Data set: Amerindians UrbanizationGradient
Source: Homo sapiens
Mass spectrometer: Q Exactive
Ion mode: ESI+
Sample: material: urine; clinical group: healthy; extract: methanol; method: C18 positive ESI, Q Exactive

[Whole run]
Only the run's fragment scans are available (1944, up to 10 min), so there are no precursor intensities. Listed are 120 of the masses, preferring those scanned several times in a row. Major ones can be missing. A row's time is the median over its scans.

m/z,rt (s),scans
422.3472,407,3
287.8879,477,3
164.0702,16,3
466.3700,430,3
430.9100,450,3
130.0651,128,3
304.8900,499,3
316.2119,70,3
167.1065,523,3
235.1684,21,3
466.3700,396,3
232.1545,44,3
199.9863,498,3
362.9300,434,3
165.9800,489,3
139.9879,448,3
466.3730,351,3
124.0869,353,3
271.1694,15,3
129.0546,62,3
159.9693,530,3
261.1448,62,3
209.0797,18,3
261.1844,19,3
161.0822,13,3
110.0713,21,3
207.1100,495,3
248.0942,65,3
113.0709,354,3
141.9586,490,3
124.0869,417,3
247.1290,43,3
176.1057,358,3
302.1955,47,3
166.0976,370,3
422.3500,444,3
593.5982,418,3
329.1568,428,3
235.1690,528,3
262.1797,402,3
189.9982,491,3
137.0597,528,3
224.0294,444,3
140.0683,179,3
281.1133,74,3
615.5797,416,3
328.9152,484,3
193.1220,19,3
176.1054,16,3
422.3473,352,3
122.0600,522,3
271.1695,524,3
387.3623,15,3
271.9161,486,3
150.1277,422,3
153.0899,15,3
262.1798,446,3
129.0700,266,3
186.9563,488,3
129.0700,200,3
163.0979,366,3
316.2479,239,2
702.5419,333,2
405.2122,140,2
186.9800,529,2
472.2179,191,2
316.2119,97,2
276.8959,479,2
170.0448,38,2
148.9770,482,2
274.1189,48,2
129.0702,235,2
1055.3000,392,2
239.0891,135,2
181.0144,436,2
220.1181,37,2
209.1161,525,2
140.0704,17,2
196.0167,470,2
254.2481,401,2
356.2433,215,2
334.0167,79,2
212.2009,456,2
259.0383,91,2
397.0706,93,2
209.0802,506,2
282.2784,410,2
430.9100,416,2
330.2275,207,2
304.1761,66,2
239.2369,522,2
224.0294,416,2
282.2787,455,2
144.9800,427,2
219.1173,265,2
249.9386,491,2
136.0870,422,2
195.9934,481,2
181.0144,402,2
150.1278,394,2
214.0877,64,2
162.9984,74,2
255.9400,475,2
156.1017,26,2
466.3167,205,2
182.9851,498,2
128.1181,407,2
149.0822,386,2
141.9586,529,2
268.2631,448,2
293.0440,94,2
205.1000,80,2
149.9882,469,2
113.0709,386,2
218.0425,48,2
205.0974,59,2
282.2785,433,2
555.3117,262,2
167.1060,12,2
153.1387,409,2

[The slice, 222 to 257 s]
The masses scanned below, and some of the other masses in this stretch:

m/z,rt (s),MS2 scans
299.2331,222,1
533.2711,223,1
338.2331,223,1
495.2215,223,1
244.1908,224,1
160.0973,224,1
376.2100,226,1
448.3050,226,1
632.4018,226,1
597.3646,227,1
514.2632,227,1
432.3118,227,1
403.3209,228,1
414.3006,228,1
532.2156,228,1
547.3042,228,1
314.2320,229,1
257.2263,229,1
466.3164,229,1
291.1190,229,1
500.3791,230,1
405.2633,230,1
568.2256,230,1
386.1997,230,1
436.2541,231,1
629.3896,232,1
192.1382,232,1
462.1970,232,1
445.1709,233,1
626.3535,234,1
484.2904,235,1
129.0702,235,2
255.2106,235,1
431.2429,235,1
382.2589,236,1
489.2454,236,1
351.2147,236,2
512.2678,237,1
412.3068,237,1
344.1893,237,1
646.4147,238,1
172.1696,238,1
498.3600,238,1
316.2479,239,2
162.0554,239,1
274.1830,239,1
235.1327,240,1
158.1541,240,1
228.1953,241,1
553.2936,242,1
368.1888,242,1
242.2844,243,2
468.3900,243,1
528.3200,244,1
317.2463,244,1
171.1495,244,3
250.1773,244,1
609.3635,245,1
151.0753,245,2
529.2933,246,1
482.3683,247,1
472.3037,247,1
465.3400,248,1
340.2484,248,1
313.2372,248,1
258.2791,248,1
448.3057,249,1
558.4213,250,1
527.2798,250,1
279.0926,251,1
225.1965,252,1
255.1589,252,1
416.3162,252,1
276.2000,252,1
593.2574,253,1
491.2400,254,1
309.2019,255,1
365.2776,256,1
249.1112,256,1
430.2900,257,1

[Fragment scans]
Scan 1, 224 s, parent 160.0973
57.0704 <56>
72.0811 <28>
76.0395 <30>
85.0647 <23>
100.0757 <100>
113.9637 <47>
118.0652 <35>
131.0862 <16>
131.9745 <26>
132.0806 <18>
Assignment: Neutral losses: C2H4O2 to 100.0757, C2H5NO2 to 85.0647. By mass alone: 76.0395 C2H6NO2+, 72.0811 C4H10N+, 57.0704 C4H9+. No confident formula. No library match.

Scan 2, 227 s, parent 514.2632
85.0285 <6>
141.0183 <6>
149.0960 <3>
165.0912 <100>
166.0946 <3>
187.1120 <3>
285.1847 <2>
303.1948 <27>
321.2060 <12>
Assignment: C25H40NO10+; most likely C25H36O10 as [M+NH4]+. No structure assigned. Confidence 0.97. Class: Organooxygen compounds.
Possible structures for C25H36O10 [M+NH4]+ (probability): alpha-CMBHC glucuronide, Cc1c(C)c2c(c(C)c1OC1OC(C(=O)O)C(O)C(O)C1O)CCC(C)(CCCC(C)C(=O)O)O2, p=16%; none of these, p=84%
Annotated peaks: 321.2060 C19H29O4+; 303.1948 C19H27O3+; 165.0912 C10H13O2+; 141.0183 C6H5O4+; 85.0285 C4H5O2+

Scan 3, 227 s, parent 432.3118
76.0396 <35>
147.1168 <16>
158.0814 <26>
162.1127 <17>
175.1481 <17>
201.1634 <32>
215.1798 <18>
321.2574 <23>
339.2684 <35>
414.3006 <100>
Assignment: C26H43NO5, seen as [M+H-H2O]+. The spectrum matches Glycoursodeoxycholic acid, CC(CCC(=O)NCC(=O)O)C1CCC2C3C(O)CC4CC(O)CCC4(C)C3CCC12C (MSI level 2). (Lipids and lipid-like molecules / Steroids and steroid derivatives).
Annotated peaks: 414.3006 C26H40NO3+ (H2O lost); 339.2684 C24H35O+ (C2H7NO3 lost); 321.2574 C24H33+; 215.1798 C16H23+; 201.1634 C15H21+; 175.1481 C13H19+; 158.0814 C7H12NO3+ (*C(C)CCC(=O)NCC(=O)O); 147.1168 C11H15+; 76.0396 C2H6NO2+

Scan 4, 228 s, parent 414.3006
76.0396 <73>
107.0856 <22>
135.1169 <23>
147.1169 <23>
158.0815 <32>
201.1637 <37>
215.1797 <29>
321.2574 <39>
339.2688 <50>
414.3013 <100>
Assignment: Comes out with scan 3, and together they fit one molecule, C26H43NO5, as [M+H-H2O]+ there and [M+H-2H2O]+ here. So this ion is probably C26H40NO3+.
Annotated peaks: 414.3013 C26H40NO3+ (precursor); 339.2688 C24H35O+ (C2H5NO2 lost); 321.2574 C24H33+ (C2H7NO3 lost); 215.1797 C16H23+; 201.1637 C15H21+; 158.0815 C7H12NO3+; 147.1169 C11H15+; 135.1169 C10H15+; 107.0856 C8H11+; 76.0396 C2H6NO2+

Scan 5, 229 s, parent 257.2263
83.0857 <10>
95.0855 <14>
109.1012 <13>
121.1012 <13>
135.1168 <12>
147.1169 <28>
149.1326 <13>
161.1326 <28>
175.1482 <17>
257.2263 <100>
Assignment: Ion formula C19H29+; adduct and structure open. Confidence 1.00. Class: Steroids and steroid derivatives.
Possible structures (probability): Androstane-3,17-diol, CC12CCC3C(CCC4CC(O)CCC43C)C1CCC2O as [M+H-2H2O]+, p=10%; CC12CCCC1C1CC=C3CC(O)CCC3(C)C1CC2 as [M+H-H2O]+, p=9%; CC12CCCC=C1CCC1C2CCC2(C)C(O)CCC12 as [M+H-H2O]+, p=9%; none of these, p=72%
Annotated peaks: 257.2263 C19H29+ (precursor); 175.1482 C13H19+ (C6H10 lost); 161.1326 C12H17+ (C7H12 lost); 149.1326 C11H17+; 147.1169 C11H15+; 135.1168 C10H15+; 121.1012 C9H13+; 109.1012 C8H13+; 95.0855 C7H11+; 83.0857 C6H11+

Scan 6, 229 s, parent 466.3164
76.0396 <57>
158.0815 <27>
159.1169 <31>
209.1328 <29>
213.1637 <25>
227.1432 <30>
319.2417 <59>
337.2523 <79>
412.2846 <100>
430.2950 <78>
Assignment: Neutral formula C26H43NO6 ([M+H]+); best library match glycocholic acid, SMILES CC(CCC(O)=NCC(=O)O)C1CCC2C3C(O)CC4CC(O)CCC4(C)C3CC(O)C12C. (Lipids and lipid-like molecules > Steroids and steroid derivatives).
Annotated peaks: 430.2950 C26H40NO4+ (2 H2O lost); 412.2846 C26H38NO3+ (3 H2O lost); 337.2523 C24H33O+; 319.2417 C24H31+; 227.1432 C16H19O+; 213.1637 C16H21+; 209.1328 C16H17+; 159.1169 C12H15+; 158.0815 C7H12NO3+ (*C(C)CCC(O)=NCC(=O)O); 76.0396 C2H6NO2+

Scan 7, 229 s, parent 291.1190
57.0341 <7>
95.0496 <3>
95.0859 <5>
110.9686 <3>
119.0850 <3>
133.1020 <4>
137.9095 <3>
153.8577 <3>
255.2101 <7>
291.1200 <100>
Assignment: C14H20NaO5+; most likely C14H20O5 as [M+Na]+. No structure assigned. Another ion of the same compound would help confirm this. Confidence 0.73.
Annotated peaks: 291.1200 C14H20NaO5+ (precursor); 133.1020 C10H13+; 119.0850 C9H11+; 110.9686 C2NaO4+; 95.0859 C7H11+; 95.0496 C6H7O+; 57.0341 C3H5O+

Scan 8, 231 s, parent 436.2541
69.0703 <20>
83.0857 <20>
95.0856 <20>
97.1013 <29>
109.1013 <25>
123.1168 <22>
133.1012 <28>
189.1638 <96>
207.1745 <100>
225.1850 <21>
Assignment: C20H38NO9+; most likely C20H34O9 as [M+NH4]+. No structure assigned. Confidence 0.95.
Annotated peaks: 225.1850 C14H25O2+; 207.1745 C14H23O+; 189.1638 C14H21+; 133.1012 C10H13+; 123.1168 C9H15+; 109.1013 C8H13+; 97.1013 C7H13+; 95.0856 C7H11+; 83.0857 C6H11+; 69.0703 C5H9+

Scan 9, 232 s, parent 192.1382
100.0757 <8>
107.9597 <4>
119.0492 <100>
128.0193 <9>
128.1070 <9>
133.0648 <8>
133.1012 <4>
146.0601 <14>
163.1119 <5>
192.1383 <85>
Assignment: Ion formula C12H18NO+; adduct and structure open. Confidence 1.00. Class: Benzene and substituted derivatives.
Annotated peaks: 192.1383 C12H18NO+ (precursor); 163.1119 C11H15O+ (CH3N lost); 133.0648 C9H9O+ (C3H9N lost); 128.1070 C7H14NO+ (C5H4 lost); 119.0492 C8H7O+ (C4H11N lost); 100.0757 C5H10NO+ (C7H8 lost)

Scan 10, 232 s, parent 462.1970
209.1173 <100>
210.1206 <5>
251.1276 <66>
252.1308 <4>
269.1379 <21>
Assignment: C20H32NO11+; most likely C20H28O11 as [M+NH4]+. No structure assigned. Confidence 0.99.
Annotated peaks: 269.1379 C14H21O5+; 251.1276 C14H19O4+; 209.1173 C12H17O3+

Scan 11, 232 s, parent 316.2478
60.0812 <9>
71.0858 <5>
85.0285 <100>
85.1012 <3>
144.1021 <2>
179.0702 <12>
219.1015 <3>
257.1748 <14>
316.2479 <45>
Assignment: CAR 10:0, C17H33NO4, [M+H]+ (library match). Compound class: acylcarnitine.
Annotated peaks: 316.2479 C17H34NO4+ (precursor); 257.1748 C14H25O4+ (C3H9N lost); 144.1021 C7H14NO2+; 85.1012 C6H13+; 85.0285 C4H5O2+; 71.0858 C5H11+; 60.0812 C3H10N+

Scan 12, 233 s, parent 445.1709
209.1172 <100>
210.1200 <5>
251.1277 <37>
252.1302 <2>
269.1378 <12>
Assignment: Appears at about the same time as scan 10, and together they fit one molecule, C20H28O11, as [M+NH4]+ there and [M+H]+ here. The ion is then C20H29O11+.
Possible structures for C20H28O11 [M+H]+ (probability): CCCCCc1oc(CCC(=O)OC2OC(C(=O)O)C(O)C(O)C2O)c(C(=O)O)c1C (in silico), p=11%; none of these, p=89%
Annotated peaks: 269.1378 C14H21O5+; 251.1277 C14H19O4+; 209.1172 C12H17O3+

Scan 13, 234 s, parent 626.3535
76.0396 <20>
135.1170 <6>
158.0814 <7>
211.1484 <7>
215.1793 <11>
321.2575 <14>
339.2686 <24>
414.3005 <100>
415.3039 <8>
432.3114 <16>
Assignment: C32H52NO11+; most likely C32H51NO11 as [M+H]+. No structure assigned. Confidence 0.97. Class: Steroids and steroid derivatives.
Possible structures for C32H51NO11 [M+H]+ (probability): Glycochenodeoxycholic acid 3-glucuronide, CC(CCC(=O)NCC(=O)O)C1CCC2C3C(O)CC4CC(OC5OC(C(=O)O)C(O)C(O)C5O)CCC4(C)C3CCC12C, p=17%; CC(CCC(=O)NCC(=O)O)C1CCC2C3CCC4CC(OC5OC(C(=O)O)C(O)C(O)C5O)CCC4(C)C3CC(O)C12C (in silico), p=12%; none of these, p=71%
Annotated peaks: 432.3114 C26H42NO4+; 414.3005 C26H40NO3+; 339.2686 C24H35O+; 321.2575 C24H33+; 215.1793 C16H23+; 211.1484 C16H19+; 158.0814 C7H12NO3+; 135.1170 C10H15+; 76.0396 C2H6NO2+

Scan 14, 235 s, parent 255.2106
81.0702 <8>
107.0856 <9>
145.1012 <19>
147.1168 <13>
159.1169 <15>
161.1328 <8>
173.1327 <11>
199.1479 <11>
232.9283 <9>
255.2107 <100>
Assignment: Ion formula C19H27+; adduct and structure open. Confidence 1.00. Class: Steroids and steroid derivatives.
Annotated peaks: 255.2107 C19H27+ (precursor); 199.1479 C15H19+ (C4H8 lost); 173.1327 C13H17+ (C6H10 lost); 161.1328 C12H17+ (C7H10 lost); 159.1169 C12H15+ (C7H12 lost); 147.1168 C11H15+; 145.1012 C11H13+; 107.0856 C8H11+; 81.0702 C6H9+

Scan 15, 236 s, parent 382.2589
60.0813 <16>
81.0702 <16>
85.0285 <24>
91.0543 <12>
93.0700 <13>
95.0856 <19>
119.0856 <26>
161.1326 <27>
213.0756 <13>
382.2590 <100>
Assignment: [M+H]+ of CAR 14:3;O, C21H35NO5 (rule-based lipid annotation).
Annotated peaks: 382.2590 C21H36NO5+ (precursor); 213.0756 C10H13O5+; 161.1326 C12H17+; 119.0856 C9H11+; 95.0856 C7H11+; 93.0700 C7H9+; 91.0543 C7H7+; 85.0285 C4H5O2+; 81.0702 C6H9+; 60.0813 C3H10N+

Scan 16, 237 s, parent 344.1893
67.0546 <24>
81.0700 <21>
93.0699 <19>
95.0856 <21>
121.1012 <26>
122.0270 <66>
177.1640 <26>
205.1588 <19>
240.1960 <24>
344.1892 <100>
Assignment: Ion formula C17H30NO4S+; adduct and structure open. Confidence 0.93. Class: Carboxylic acids and derivatives.
Annotated peaks: 344.1892 C17H30NO4S+ (precursor); 240.1960 C14H26NO2+; 205.1588 C14H21O+; 177.1640 C13H21+; 122.0270 C3H8NO2S+; 121.1012 C9H13+; 95.0856 C7H11+; 93.0699 C7H9+; 81.0700 C6H9+; 67.0546 C5H7+

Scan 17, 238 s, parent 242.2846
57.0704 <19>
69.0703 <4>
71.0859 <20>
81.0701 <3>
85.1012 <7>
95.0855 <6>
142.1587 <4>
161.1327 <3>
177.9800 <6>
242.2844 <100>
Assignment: Ion formula C16H36N+; adduct and structure open. Confidence 1.00. Class: Organonitrogen compounds.
Annotated peaks: 242.2844 C16H36N+ (precursor); 142.1587 C9H20N+; 85.1012 C6H13+; 71.0859 C5H11+; 69.0703 C5H9+; 57.0704 C4H9+

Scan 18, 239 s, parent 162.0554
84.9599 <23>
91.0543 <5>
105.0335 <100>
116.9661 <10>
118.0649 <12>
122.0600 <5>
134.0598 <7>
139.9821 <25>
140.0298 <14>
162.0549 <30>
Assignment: Best ion formula, uncertain: C9H8NO2+. Confidence 0.90.
Annotated peaks: 162.0549 C9H8NO2+ (precursor); 134.0598 C8H8NO+ (CO lost); 118.0649 C8H8N+ (CO2 lost); 105.0335 C7H5O+ (C2H3NO lost); 91.0543 C7H7+ (C2HNO2 lost)

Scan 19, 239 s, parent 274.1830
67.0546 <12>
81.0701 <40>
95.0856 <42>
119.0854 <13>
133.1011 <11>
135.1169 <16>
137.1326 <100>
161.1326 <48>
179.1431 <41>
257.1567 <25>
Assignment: Ion formula C14H28NO2S+; adduct and structure open. Confidence 0.96.
Annotated peaks: 257.1567 C14H25O2S+ (NH3 lost); 179.1431 C12H19O+; 161.1326 C12H17+; 137.1326 C10H17+; 135.1169 C10H15+; 133.1011 C10H13+; 119.0854 C9H11+; 95.0856 C7H11+; 81.0701 C6H9+; 67.0546 C5H7+

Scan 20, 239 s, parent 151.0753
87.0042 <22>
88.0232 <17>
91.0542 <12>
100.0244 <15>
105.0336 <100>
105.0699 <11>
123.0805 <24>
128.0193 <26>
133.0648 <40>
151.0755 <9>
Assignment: Ion formula C9H11O2+; adduct and structure open. May be an in-source fragment. Confidence 0.96.
Annotated peaks: 151.0755 C9H11O2+ (precursor); 133.0648 C9H9O+ (H2O lost); 123.0805 C8H11O+ (CO lost); 105.0699 C8H9+ (CH2O2 lost); 105.0336 C7H5O+ (C2H6O lost); 91.0542 C7H7+ (C2H4O2 lost)

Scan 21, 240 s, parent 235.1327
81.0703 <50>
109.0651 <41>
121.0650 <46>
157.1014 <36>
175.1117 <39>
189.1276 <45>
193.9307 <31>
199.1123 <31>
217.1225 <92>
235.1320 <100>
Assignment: Ion formula C14H19O3+; adduct and structure open. Confidence 1.00.
Annotated peaks: 235.1320 C14H19O3+ (precursor); 217.1225 C14H17O2+ (H2O lost); 199.1123 C14H15O+ (2 H2O lost); 189.1276 C13H17O+ (CH2O2 lost); 175.1117 C12H15O+ (C2H4O2 lost); 157.1014 C12H13+ (C2H6O3 lost); 121.0650 C8H9O+; 109.0651 C7H9O+; 81.0703 C6H9+

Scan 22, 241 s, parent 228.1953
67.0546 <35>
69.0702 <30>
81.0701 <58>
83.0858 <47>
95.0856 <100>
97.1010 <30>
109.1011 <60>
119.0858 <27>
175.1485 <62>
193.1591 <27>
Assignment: Ion formula C13H26NO2+; adduct and structure open. Confidence 1.00. Class: Fatty Acyls.
Annotated peaks: 193.1591 C13H21O+ (H2O + NH3 lost); 175.1485 C13H19+ (2 H2O + NH3 lost); 119.0858 C9H11+; 109.1011 C8H13+; 97.1010 C7H13+; 95.0856 C7H11+; 83.0858 C6H11+; 81.0701 C6H9+; 69.0702 C5H9+; 67.0546 C5H7+

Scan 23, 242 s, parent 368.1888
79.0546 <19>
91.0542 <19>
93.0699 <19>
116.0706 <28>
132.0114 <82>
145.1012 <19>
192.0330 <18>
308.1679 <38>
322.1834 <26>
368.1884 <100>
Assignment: C19H30NO4S+; most likely C19H29NO4S as [M+H]+. No structure assigned. Confidence 0.89.
Annotated peaks: 368.1884 C19H30NO4S+ (precursor); 322.1834 C18H28NO2S+ (CH2O2 lost); 308.1679 C17H26NO2S+ (C2H4O2 lost); 192.0330 C6H10NO4S+; 145.1012 C11H13+; 132.0114 C4H6NO2S+; 116.0706 C5H10NO2+; 93.0699 C7H9+; 91.0542 C7H7+; 79.0546 C6H7+

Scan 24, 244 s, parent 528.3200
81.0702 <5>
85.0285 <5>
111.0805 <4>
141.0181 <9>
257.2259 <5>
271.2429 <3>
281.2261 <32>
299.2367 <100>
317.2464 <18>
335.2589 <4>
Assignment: Tentatively 17alpha-hydroxypregnanolone glucuronide, CC(=O)C1(O)CCC2C3CCC4CC(OC5OC(C(=O)O)C(O)C(O)C5O)CCC4(C)C3CCC21C or a related isomer (C27H42O9, [M+NH4]+). Confidence 0.50. Class: Steroids and steroid derivatives.
Possible structures for C27H42O9 [M+NH4]+ (probability): 17alpha-hydroxypregnanolone glucuronide, CC(=O)C1(O)CCC2C3CCC4CC(OC5OC(C(=O)O)C(O)C(O)C5O)CCC4(C)C3CCC21C, p=41%; CC12CCC(OC3OC(C(=O)O)C(O)C(O)C3O)CC1CCC1C2CCC2(C)C(C(=O)CO)CCC12, p=3%; CC12CCC(O)CC1CCC1C2CCC2(C)C(C(=O)COC3OC(C(=O)O)C(O)C(O)C3O)CCC12, p=3%; none of these, p=53%
Annotated peaks: 317.2464 C21H33O2+; 299.2367 C21H31O+; 281.2261 C21H29+; 257.2259 C19H29+; 141.0181 C6H5O4+; 111.0805 C7H11O+; 85.0285 C4H5O2+; 81.0702 C6H9+

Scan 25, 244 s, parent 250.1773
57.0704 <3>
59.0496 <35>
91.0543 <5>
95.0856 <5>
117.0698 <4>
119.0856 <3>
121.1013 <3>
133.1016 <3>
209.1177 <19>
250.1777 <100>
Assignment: Ion formula C13H25NNaO2+; adduct and structure open. Another ion of the same compound would help confirm this. Confidence 0.92.
Annotated peaks: 250.1777 C13H25NNaO2+ (precursor); 133.1016 C10H13+; 121.1013 C9H13+; 119.0856 C9H11+; 117.0698 C9H9+; 95.0856 C7H11+; 91.0543 C7H7+; 59.0496 C3H7O+; 57.0704 C4H9+

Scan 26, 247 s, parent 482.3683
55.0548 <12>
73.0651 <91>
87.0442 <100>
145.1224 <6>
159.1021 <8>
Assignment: Best ion formula, uncertain: C24H52NO8+. Another ion of the same compound would help confirm this. Confidence 0.53.
Annotated peaks: 159.1021 C8H15O3+; 145.1224 C8H17O2+; 87.0442 C4H7O2+; 73.0651 C4H9O+; 55.0548 C4H7+

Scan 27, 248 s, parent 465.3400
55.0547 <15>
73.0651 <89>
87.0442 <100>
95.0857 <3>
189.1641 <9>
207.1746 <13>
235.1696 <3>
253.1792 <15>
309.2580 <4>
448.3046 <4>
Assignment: By mass alone: 87.0442 C4H7O2+, 73.0651 C4H9O+, 55.0547 C4H7+. Tentative formulas, best first: C24H49O8+, score 0.13. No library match.

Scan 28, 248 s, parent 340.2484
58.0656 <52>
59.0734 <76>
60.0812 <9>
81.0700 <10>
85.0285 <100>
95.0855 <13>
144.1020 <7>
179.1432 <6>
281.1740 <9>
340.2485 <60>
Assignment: Level 3: CAR 12:2 | C19H33NO4 | [M+H]+.
Annotated peaks: 340.2485 C19H34NO4+ (precursor); 281.1740 C16H25O4+ (C3H9N lost); 179.1432 C12H19O+; 144.1020 C7H14NO2+; 95.0855 C7H11+; 85.0285 C4H5O2+; 81.0700 C6H9+; 60.0812 C3H10N+; 58.0656 C3H8N+

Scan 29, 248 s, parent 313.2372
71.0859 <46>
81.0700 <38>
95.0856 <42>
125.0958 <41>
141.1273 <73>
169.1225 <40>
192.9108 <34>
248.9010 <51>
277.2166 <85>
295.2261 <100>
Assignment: Best ion formula, uncertain: C18H33O4+. Confidence 0.72.
Possible structures for C18H32O4 [M+H]+ (probability): CCCCCC(=O)CCCC(=O)CCCCCCCC(=O)O (in silico), p=9%; none of these, p=91%
Annotated peaks: 295.2261 C18H31O3+ (H2O lost); 277.2166 C18H29O2+ (2 H2O lost); 169.1225 C10H17O2+; 141.1273 C9H17O+; 125.0958 C8H13O+; 95.0856 C7H11+; 81.0700 C6H9+; 71.0859 C5H11+

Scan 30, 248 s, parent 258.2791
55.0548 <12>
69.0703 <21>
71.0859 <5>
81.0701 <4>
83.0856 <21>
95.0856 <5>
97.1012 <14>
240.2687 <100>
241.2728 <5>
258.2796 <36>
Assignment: C16H36NO+; most likely C16H35NO as [M+H]+. No structure assigned. Confidence 0.96.
Possible structures for C16H35NO [M+H]+ (probability): 1-aminohexadecan-2-ol, CCCCCCCCCCCCCCC(O)CN, p=22%; CCCCCCCCCCCCC(O)CCCN (in silico), p=3%; none of these, p=75%
Annotated peaks: 258.2796 C16H36NO+ (precursor); 240.2687 C16H34N+ (H2O lost); 97.1012 C7H13+; 95.0856 C7H11+; 83.0856 C6H11+; 81.0701 C6H9+; 71.0859 C5H11+; 69.0703 C5H9+; 55.0548 C4H7+

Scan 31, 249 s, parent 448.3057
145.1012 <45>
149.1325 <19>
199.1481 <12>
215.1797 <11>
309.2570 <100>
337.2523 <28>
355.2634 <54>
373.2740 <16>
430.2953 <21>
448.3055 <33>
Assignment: Ion formula C26H42NO5+; adduct and structure open. Confidence 1.00. Class: Steroids and steroid derivatives.
Annotated peaks: 448.3055 C26H42NO5+ (precursor); 430.2953 C26H40NO4+ (H2O lost); 373.2740 C24H37O3+ (C2H5NO2 lost); 355.2634 C24H35O2+ (C2H7NO3 lost); 337.2523 C24H33O+; 309.2570 C23H33+; 215.1797 C16H23+; 199.1481 C15H19+; 149.1325 C11H17+; 145.1012 C11H13+

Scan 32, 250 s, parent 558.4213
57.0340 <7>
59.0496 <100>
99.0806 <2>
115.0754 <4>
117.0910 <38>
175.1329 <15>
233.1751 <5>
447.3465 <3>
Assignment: PPG (9), CC(O)COC(C)COC(C)COC(C)COC(C)COC(C)COC(C)COC(C)COC(C)CO; C27H56O10, [M+NH4]+. No standard was run. Confidence 0.97. Class: Organooxygen compounds.
Possible structures for C27H56O10 [M+NH4]+ (probability): PPG (9), CC(O)COC(C)COC(C)COC(C)COC(C)COC(C)COC(C)COC(C)COC(C)CO, p=97%; none of these, p=3%
Annotated peaks: 233.1751 C12H25O4+; 175.1329 C9H19O3+; 117.0910 C6H13O2+; 59.0496 C3H7O+; 57.0340 C3H5O+

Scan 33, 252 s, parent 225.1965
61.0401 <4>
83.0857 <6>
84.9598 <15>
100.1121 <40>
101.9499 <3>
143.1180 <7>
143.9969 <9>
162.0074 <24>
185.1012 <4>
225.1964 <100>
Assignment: Dicyclohexylurea, O=C(NC1CCCCC1)NC1CCCCC1; C13H24N2O, [M+H]+. No standard was run. Confidence 0.90. Class: Organic carbonic acids and derivatives.
Possible structures for C13H24N2O [M+H]+ (probability): Dicyclohexylurea, O=C(NC1CCCCC1)NC1CCCCC1, p=90%; none of these, p=10%
Annotated peaks: 225.1964 C13H25N2O+ (precursor); 143.1180 C7H15N2O+ (*NC(=O)NC1CCCCC1); 100.1121 C6H14N+ (*NC1CCCCC1); 83.0857 C6H11+ (*C1CCCCC1)

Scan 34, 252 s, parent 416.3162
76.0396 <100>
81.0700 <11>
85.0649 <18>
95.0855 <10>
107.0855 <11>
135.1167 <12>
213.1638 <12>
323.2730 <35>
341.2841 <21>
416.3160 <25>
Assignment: Ion formula C26H42NO3+; adduct and structure open. Confidence 1.00. Class: Steroids and steroid derivatives.
Annotated peaks: 416.3160 C26H42NO3+ (precursor); 341.2841 C24H37O+ (C2H5NO2 lost); 323.2730 C24H35+ (C2H7NO3 lost); 213.1638 C16H21+; 135.1167 C10H15+; 107.0855 C8H11+; 95.0855 C7H11+; 85.0649 C5H9O+; 81.0700 C6H9+; 76.0396 C2H6NO2+

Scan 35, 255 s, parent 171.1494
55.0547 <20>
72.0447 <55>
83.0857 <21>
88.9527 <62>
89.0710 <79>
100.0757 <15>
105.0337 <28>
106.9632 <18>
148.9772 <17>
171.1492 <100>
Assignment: Ion formula C9H19N2O+; adduct and structure open. Confidence 0.96.
Possible structures for C9H18N2O [M+H]+ (probability): 3-Cyclohexyl-1,1-dimethylurea, CN(C)C(=O)NC1CCCCC1, p=36%; none of these, p=64%
Annotated peaks: 171.1492 C9H19N2O+ (precursor); 100.0757 C5H10NO+ (C4H9N lost); 89.0710 C3H9N2O+ (C6H10 lost); 83.0857 C6H11+ (C3H8N2O lost); 72.0447 C3H6NO+ (C6H13N lost); 55.0547 C4H7+

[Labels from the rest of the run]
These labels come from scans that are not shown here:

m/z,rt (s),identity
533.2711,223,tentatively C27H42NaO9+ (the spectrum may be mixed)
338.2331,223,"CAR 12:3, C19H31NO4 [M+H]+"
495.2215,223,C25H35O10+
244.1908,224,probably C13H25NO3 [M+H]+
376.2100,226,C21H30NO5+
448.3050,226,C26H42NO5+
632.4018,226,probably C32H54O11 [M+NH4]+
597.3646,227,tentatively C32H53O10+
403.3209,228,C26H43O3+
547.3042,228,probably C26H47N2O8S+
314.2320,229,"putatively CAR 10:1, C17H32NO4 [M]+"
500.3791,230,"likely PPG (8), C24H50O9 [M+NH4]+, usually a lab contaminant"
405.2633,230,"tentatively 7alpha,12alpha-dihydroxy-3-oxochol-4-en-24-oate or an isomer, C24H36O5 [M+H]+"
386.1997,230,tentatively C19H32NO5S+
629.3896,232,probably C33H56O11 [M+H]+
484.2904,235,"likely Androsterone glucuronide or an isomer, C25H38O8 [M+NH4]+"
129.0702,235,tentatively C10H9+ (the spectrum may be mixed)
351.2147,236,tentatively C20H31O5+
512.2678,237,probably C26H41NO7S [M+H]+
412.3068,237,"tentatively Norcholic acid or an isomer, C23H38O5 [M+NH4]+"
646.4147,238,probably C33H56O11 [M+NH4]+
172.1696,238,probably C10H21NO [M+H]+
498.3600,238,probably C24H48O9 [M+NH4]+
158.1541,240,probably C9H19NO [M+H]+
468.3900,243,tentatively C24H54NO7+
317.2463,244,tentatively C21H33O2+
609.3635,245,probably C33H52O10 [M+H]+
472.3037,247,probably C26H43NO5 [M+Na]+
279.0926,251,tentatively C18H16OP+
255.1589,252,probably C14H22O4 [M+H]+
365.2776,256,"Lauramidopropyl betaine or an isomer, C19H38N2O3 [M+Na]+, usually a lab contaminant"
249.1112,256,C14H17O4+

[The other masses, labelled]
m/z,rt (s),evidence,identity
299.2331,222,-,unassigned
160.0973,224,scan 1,unassigned
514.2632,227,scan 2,probably C25H36O10 [M+NH4]+
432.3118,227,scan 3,"putatively Glycoursodeoxycholic acid, C26H43NO5 [M+H-H2O]+"
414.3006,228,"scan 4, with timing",probably [M+H-2H2O]+ of the molecule that gives 432.3118 (putatively Glycoursodeoxycholic acid)
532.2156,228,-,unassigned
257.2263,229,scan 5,C19H29+
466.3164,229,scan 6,"putatively glycocholic acid, C26H43NO6 [M+H]+"
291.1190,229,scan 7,probably C14H20O5 [M+Na]+
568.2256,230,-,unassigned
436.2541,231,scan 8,probably C20H34O9 [M+NH4]+
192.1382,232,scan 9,C12H18NO+
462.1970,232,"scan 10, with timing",probably [M+NH4]+ of the molecule that gives 445.1709 (C20H28O11)
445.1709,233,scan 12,probably C20H28O11 [M+H]+
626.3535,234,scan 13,probably C32H51NO11 [M+H]+
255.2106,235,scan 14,C19H27+
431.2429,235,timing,probably [M+H-2H2O]+ of the molecule that gives 484.2904 (likely Androsterone glucuronide or an isomer)
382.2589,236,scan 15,"CAR 14:3;O, C21H35NO5 [M+H]+"
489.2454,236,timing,probably [M+Na]+ of the molecule that gives 484.2904 (likely Androsterone glucuronide or an isomer)
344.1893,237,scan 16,C17H30NO4S+
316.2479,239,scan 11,"putatively CAR 10:0, C17H33NO4 [M+H]+"
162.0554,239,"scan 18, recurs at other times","tentatively C9H8NO2+ (perhaps background, or a peak's tail)"
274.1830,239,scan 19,C14H28NO2S+
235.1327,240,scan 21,C14H19O3+
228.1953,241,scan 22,C13H26NO2+
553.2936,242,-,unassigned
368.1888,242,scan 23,probably C19H29NO4S [M+H]+
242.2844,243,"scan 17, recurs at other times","C16H36N+ (perhaps background, or a peak's tail)"
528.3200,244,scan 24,"tentatively 17alpha-hydroxypregnanolone glucuronide or an isomer, C27H42O9 [M+NH4]+"
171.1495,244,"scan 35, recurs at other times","C9H19N2O+ (perhaps background, or a peak's tail)"
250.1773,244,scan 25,probably C13H25NNaO2+
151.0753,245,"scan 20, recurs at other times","C9H11O2+ (perhaps background, or a peak's tail)"
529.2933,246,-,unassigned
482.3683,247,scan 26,tentatively C24H52NO8+
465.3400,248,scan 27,unassigned
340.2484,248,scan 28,"CAR 12:2, C19H33NO4 [M+H]+"
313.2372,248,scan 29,tentatively C18H33O4+
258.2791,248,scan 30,probably C16H35NO [M+H]+
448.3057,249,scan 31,C26H42NO5+
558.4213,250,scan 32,"PPG (9), C27H56O10 [M+NH4]+, usually a lab contaminant"
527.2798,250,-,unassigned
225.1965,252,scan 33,"Dicyclohexylurea, C13H24N2O [M+H]+, usually a lab contaminant"
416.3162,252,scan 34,C26H42NO3+
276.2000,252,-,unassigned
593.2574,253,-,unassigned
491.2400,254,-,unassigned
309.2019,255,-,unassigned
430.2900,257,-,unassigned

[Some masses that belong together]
- At 227 s, 2 masses probably come from one molecule, putatively Glycoursodeoxycholic acid (C26H43NO5): 432.3118 [M+H-H2O]+ and 414.3006 [M+H-2H2O]+.
- At 233 s, 2 masses probably come from one molecule, C20H28O11: 445.1709 [M+H]+ and 462.1970 [M+NH4]+.
- At 235 s, 3 masses probably come from one molecule, likely Androsterone glucuronide or an isomer (C25H38O8): 484.2904 [M+NH4]+, 489.2454 [M+Na]+ and 431.2429 [M+H-2H2O]+.